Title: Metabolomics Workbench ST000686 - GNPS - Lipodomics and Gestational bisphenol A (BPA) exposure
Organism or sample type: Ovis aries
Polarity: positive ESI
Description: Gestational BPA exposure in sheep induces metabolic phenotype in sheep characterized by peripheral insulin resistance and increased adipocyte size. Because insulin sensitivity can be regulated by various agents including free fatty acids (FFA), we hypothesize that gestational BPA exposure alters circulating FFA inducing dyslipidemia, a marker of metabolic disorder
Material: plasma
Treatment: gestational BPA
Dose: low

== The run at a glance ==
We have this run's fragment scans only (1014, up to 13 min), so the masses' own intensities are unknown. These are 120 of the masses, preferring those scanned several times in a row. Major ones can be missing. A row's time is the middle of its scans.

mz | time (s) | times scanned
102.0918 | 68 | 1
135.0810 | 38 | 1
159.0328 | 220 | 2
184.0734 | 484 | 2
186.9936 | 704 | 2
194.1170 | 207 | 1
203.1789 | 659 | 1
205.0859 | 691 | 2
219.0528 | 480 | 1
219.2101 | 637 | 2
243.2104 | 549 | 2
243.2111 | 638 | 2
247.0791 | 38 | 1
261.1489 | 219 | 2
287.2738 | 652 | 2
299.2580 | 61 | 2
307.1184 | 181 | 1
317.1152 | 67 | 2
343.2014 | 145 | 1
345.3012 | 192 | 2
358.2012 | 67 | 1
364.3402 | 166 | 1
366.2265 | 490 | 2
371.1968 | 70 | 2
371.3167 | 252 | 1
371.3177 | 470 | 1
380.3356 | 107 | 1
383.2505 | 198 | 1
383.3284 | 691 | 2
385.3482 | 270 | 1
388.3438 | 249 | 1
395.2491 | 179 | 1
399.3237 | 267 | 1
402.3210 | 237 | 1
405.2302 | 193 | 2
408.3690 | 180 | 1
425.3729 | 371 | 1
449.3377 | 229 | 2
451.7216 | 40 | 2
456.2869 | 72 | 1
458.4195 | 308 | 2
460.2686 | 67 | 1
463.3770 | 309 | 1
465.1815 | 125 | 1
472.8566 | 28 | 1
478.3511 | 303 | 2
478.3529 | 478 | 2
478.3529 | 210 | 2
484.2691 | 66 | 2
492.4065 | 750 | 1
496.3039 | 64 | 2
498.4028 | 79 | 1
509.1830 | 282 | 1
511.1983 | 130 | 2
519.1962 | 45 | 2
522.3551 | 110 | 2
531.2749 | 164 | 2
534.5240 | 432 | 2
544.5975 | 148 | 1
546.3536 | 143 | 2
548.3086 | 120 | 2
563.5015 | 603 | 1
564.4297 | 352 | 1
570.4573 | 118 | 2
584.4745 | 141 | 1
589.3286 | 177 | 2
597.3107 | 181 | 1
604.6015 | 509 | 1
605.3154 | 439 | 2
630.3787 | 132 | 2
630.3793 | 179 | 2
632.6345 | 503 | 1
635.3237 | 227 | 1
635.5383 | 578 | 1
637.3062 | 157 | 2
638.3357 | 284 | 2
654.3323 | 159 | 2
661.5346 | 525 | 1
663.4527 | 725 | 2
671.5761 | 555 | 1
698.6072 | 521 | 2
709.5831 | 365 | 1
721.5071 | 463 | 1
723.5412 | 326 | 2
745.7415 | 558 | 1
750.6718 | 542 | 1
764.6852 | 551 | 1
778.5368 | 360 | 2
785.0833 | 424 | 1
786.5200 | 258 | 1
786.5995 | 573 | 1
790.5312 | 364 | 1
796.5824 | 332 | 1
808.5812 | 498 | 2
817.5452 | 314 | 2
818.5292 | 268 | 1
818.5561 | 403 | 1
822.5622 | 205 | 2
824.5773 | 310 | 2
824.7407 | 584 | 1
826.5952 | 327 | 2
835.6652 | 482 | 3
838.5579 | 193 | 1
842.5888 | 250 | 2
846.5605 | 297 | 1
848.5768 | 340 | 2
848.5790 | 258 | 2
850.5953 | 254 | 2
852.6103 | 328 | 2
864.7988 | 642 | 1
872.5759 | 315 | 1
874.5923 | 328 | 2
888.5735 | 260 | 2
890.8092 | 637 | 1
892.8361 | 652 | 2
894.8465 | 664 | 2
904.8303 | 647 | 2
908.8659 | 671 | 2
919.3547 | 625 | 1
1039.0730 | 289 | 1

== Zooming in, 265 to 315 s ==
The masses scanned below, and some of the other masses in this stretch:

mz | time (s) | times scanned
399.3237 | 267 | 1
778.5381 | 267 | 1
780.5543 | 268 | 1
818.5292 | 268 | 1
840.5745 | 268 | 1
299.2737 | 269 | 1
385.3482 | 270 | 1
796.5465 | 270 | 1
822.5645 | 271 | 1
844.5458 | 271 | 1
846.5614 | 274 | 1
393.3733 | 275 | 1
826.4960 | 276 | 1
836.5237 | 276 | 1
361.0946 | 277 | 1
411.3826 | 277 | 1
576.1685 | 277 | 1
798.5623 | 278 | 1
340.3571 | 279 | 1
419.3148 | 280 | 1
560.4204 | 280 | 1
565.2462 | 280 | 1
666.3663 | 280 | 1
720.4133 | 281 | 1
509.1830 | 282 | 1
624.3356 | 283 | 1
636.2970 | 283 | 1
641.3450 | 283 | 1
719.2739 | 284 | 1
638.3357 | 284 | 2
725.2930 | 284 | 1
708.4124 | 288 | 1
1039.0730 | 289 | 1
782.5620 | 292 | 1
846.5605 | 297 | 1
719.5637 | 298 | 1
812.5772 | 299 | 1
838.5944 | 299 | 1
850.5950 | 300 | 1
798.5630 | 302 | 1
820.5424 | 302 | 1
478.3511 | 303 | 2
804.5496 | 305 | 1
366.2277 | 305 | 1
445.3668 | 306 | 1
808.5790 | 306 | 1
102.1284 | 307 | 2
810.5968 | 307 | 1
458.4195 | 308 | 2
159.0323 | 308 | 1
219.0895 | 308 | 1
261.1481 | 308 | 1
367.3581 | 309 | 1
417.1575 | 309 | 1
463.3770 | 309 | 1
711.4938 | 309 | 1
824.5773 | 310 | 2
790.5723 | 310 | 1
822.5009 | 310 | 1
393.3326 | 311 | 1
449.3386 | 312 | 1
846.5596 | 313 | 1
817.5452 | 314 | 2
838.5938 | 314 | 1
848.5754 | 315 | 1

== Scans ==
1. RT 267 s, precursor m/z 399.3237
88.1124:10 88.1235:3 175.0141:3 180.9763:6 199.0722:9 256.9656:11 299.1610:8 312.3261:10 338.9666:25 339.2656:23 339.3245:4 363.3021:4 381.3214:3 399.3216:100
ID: Precursor loses 2 H2O to 363.3021. Fragments with one fitting formula: 88.1124 C5H14N+.

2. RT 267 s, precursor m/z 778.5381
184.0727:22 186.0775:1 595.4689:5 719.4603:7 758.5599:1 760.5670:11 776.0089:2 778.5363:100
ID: Probably PC 36:6, C44H76NO8P, as [M+H]+.
Peaks: 184.0727: C5H15NO4P+ | 719.4603: C41H68O8P+ | 778.5363: C44H77NO8P+ (precursor)

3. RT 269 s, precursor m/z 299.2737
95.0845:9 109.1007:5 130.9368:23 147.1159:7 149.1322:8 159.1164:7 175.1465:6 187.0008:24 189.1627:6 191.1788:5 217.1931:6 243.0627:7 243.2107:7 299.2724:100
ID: Precursor loses C4H8 to 243.2107. Fragments with one fitting formula: 149.1322 C11H17+.

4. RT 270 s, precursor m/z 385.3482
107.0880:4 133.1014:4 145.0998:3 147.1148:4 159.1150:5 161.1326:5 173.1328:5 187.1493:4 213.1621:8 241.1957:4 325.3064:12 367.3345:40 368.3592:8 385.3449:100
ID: The ion is C27H45O+. Class: Steroids and steroid derivatives.
Peaks: 133.1014: C10H13+ | 145.0998: C11H13+ | 161.1326: C12H17+ | 173.1328: C13H17+ | 187.1493: C14H19+ | 213.1621: C16H21+ | 241.1957: C18H25+ | 367.3345: C27H43+ | 385.3449: C27H45O+ (precursor)

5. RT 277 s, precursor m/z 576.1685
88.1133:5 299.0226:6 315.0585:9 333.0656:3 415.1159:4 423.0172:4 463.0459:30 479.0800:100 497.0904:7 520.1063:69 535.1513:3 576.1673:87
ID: Precursor loses C4H8 to 520.1063. Formula candidates: C25H31NNaO13+, score 0.26.

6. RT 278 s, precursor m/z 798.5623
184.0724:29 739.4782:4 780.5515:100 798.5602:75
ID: Tentative composition C44H81NO9P+. This ion alone may not settle the call.
Peaks: 184.0724: C5H15NO4P+ | 780.5515: C44H79NO8P+ | 798.5602: C44H81NO9P+ (precursor)

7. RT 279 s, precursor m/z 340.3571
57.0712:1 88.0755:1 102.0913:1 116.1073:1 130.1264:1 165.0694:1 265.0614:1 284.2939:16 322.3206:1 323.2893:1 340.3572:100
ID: Tentatively N-ethylicosanamide, CCCCCCCCCCCCCCCCCCCC(=O)NCC or a related isomer (C22H45NO, [M+H]+).
Peaks: 88.0755: C4H10NO+ | 102.0913: C5H12NO+ | 116.1073: C6H14NO+ | 284.2939: C18H38NO+ | 340.3572: C22H46NO+ (precursor)

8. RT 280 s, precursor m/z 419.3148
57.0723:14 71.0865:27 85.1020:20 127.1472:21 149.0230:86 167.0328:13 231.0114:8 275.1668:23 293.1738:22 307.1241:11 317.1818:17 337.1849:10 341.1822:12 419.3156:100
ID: Ion C26H43O4+, likely [M+H]+ of C26H42O4; structure open. A better scan would help confirm this.
Peaks: 71.0865: C5H11+ | 85.1020: C6H13+ | 127.1472: C9H19+ | 149.0230: C8H5O3+ | 167.0328: C8H7O4+ | 293.1738: C17H25O4+ | 419.3156: C26H43O4+ (precursor)

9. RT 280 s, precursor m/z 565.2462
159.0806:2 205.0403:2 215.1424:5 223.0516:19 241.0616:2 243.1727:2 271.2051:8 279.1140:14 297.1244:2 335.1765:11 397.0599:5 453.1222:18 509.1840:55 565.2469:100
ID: Tentative composition C29H43O7P2+.
Peaks: 215.1424: C15H19O+ | 223.0516: C11H12O3P+ | 271.2051: C19H27O+ | 297.1244: C15H22O4P+ | 397.0599: C17H19O7P2+ | 453.1222: C21H27O7P2+ | 509.1840: C25H35O7P2+ | 565.2469: C29H43O7P2+ (precursor)

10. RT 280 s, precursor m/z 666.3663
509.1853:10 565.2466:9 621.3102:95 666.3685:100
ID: Precursor loses C2H7N to 621.3102. Formula candidates: C31H56NO14+, score 0.12.

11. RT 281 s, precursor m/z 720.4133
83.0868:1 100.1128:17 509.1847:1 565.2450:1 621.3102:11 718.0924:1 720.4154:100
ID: Fragments with one fitting formula: 100.1128 C6H14N+, 83.0868 C6H11+.

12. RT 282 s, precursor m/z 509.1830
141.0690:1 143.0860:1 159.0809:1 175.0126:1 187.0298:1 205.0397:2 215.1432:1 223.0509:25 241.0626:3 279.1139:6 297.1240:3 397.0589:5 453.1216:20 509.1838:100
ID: Reads as metal adduct ion.

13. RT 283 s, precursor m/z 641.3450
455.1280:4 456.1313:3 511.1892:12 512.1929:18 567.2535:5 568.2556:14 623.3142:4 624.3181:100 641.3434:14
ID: Precursor loses NH3 to 624.3181. Formula candidates: C39H46N4NaO3+, score 0.09.

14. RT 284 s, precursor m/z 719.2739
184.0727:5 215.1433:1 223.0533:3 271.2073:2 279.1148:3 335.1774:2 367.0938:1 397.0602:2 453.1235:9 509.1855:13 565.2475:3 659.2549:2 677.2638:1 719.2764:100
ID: Precursor loses C2H2O to 677.2638, C2H4O2 to 659.2549. Formula candidates: C32H47O18+, score 0.51; C30H48NaO18+, score 0.16. The first would be C32H46O18 as [M+H]+. If C32H47O18+: assigned ions: 677.2638 C30H45O17+, 659.2549 C30H43O16+, 565.2475 C25H41O14+, 509.1855 C21H33O14+, 453.1235 C17H25O14+, 397.0602 C13H17O14+, 367.0938 C24H15O4+, 335.1774 C26H23+, 279.1148 C22H15+, 271.2073 C19H27O+, 215.1433 C15H19O+.

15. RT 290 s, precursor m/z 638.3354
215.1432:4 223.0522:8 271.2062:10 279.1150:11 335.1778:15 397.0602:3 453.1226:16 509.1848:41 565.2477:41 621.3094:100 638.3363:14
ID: Tentative composition C33H54NO7P2+.
Candidates for C33H50O7P2 [M+NH4]+, with the chance of each: CC(C)(C)c1ccc(OP2OCC3(CO2)COP(=O)(Oc2ccc(C(C)(C)C)cc2C(C)(C)C)OC3)c(C(C)(C)C)c1: 0.39 | other: 0.61
Peaks: 271.2062: C19H27O+ | 453.1226: C21H27O7P2+ | 509.1848: C25H35O7P2+ | 565.2477: C29H43O7P2+ | 621.3094: C33H51O7P2+ | 638.3363: C33H54NO7P2+ (precursor)

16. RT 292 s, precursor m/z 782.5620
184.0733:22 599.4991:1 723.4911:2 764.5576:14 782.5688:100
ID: Tentative composition C42H82NNaO8P+. Class: Glycerophospholipids.
Peaks: 723.4911: C39H73NaO8P+ | 764.5576: C42H80NNaO7P+ | 782.5688: C42H82NNaO8P+ (precursor)

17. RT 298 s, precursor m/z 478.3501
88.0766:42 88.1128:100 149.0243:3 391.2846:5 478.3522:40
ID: Fragments with one fitting formula: 88.1128 C5H14N+, 88.0766 C4H10NO+. Formula candidates: C28H48NO5+, score 0.40.

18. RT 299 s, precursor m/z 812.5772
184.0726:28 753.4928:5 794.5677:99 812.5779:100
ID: Tentative composition C45H83NO9P+.
Peaks: 184.0726: C5H15NO4P+ | 794.5677: C45H81NO8P+ | 812.5779: C45H83NO9P+ (precursor)

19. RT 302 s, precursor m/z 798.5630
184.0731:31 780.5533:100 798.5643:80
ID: A weak lead: PC O-36:5;O2, C44H80NO9P, [M+H]+.
Peaks: 184.0731: C5H15NO4P+ | 780.5533: C44H79NO8P+ | 798.5643: C44H81NO9P+ (precursor)

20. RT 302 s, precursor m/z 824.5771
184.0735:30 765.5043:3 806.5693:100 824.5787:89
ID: Probably PC 38:5;O, C46H82NO9P, as [M+H]+. This ion alone may not settle the call.
Peaks: 184.0735: C5H15NO4P+ | 806.5693: C46H81NO8P+ | 824.5787: C46H83NO9P+ (precursor)

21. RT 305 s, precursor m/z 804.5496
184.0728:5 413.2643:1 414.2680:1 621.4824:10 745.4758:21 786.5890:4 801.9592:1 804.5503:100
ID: Ion C44H80NNaO8P+, likely [M+Na]+ of C44H80NO8P; structure open. Class: Glycerophospholipids.
Peaks: 745.4758: C41H71NaO8P+ | 804.5503: C44H80NNaO8P+ (precursor)

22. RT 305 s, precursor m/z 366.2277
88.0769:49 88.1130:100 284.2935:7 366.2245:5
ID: Formula candidates: C20H32NO5+, score 0.55. If C20H32NO5+: fragment formulas: 88.1130 C5H14N+, 88.0769 C4H10NO+.

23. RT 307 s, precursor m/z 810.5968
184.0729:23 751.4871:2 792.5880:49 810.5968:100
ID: Tentative composition C46H85NO8P+.
Peaks: 184.0729: C5H15NO4P+ | 792.5880: C46H83NO7P+ | 810.5968: C46H85NO8P+ (precursor)

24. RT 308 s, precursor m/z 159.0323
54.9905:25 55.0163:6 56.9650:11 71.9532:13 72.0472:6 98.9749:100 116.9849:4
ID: Reads as inorganic or metal-containing ion.

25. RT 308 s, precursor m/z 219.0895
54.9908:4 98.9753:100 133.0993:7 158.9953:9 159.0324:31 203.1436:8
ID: Reads as metal adduct ion.

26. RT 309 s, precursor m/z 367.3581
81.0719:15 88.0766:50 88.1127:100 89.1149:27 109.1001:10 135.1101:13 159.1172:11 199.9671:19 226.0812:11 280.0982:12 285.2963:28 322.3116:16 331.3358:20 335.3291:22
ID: Precursor loses 2 H2O to 331.3358. Fragments with one fitting formula: 159.1172 C12H15+, 88.1127 C5H14N+, 88.0766 C4H10NO+.

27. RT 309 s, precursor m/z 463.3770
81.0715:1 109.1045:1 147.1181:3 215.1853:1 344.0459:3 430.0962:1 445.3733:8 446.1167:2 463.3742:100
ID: Tentative composition C29H51O4+.

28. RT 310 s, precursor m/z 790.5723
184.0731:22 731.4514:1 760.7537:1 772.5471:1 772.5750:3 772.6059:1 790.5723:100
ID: [M+H]+ of PC O-38:7, C46H80NO7P (rule-based lipid annotation). Only the total of carbons and double bonds is known.
Peaks: 184.0731: C5H15NO4P+ | 790.5723: C46H81NO7P+ (precursor)

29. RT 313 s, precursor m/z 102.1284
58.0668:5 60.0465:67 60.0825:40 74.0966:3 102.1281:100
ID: Tentative composition C6H16N+.

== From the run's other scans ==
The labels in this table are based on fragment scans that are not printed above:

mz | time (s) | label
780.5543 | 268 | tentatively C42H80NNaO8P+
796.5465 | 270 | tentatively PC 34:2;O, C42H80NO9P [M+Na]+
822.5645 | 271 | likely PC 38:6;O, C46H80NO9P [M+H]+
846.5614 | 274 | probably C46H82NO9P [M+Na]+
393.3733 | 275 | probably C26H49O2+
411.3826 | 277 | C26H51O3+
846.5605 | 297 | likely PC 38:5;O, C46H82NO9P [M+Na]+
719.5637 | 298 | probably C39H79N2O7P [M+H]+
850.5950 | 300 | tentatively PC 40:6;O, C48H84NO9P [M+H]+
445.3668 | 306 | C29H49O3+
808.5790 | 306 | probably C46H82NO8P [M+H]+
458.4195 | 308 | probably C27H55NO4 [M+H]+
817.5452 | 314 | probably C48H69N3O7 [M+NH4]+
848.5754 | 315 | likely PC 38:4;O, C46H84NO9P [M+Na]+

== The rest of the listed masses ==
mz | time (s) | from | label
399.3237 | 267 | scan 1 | unknown
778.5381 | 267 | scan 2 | likely PC 36:6, C44H76NO8P [M+H]+
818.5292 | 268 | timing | probably [M+2Na-H]+ of the molecule that gives 796.5465 (tentatively PC 34:2;O)
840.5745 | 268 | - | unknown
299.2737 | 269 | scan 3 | unknown
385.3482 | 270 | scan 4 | C27H45O+
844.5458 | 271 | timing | probably [M+Na]+ of the molecule that gives 822.5645 (likely PC 38:6;O)
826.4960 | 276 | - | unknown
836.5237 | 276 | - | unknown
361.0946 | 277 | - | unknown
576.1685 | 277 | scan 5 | unknown
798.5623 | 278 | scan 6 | tentatively C44H81NO9P+
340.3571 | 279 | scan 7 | tentatively N-ethylicosanamide or an isomer, C22H45NO [M+H]+
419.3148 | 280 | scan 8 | probably C26H42O4 [M+H]+
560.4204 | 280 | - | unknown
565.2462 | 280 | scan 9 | tentatively C29H43O7P2+
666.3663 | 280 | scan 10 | unknown
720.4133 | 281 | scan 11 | unknown
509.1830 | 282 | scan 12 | probably a metal adduct ion
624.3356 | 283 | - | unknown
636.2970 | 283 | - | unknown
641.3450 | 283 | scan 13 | unknown
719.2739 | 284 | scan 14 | unknown
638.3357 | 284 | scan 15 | tentatively C33H54NO7P2+
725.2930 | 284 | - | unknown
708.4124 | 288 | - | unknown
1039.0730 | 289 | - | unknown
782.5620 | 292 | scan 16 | tentatively C42H82NNaO8P+
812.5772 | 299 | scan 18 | tentatively C45H83NO9P+
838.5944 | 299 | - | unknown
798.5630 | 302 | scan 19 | tentatively PC O-36:5;O2, C44H80NO9P [M+H]+
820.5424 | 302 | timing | probably [M+Na]+ of the molecule that gives 798.5630 (tentatively PC O-36:5;O2)
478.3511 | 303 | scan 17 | unknown
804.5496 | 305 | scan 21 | probably C44H80NO8P [M+Na]+
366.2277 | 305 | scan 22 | unknown
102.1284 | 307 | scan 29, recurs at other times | tentatively C6H16N+ (perhaps background, or a peak's tail)
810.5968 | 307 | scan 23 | tentatively C46H85NO8P+
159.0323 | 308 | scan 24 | probably an inorganic or metal-containing ion
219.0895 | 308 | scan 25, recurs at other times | probably a metal adduct ion (perhaps background, or a peak's tail)
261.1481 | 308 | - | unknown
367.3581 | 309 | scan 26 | unknown
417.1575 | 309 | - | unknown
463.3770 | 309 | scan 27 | tentatively C29H51O4+
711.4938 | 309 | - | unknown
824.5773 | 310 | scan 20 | likely PC 38:5;O, C46H82NO9P [M+H]+
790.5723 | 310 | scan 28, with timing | PC O-38:7, C46H80NO7P [M+H]+, though it may just be [M+H-H2O]+ of the molecule that gives 808.5790 (C46H82NO8P)
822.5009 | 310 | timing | probably [M+Na]+ of the molecule that gives 817.5452 (C48H69N3O7)
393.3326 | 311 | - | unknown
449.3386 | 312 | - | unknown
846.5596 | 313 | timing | probably [M+Na]+ of the molecule that gives 824.5773 (likely PC 38:5;O)
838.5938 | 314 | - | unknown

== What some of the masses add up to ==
- At 270 s, 2 masses probably come from one molecule, tentatively PC 34:2;O (C42H80NO9P): 796.5465 [M+Na]+ and 818.5292 [M+2Na-H]+.
- At 271 s, 2 masses probably come from one molecule, likely PC 38:6;O (C46H80NO9P): 822.5645 [M+H]+ and 844.5458 [M+Na]+.
- At 302 s, 2 masses probably come from one molecule, tentatively PC O-36:5;O2 (C44H80NO9P): 798.5630 [M+H]+ and 820.5424 [M+Na]+.
- At 310 s, 2 masses probably come from one molecule, likely PC 38:5;O (C46H82NO9P): 824.5773 [M+H]+ and 846.5596 [M+Na]+.
- At 314 s, 2 masses probably come from one molecule, C48H69N3O7: 817.5452 [M+NH4]+ and 822.5009 [M+Na]+.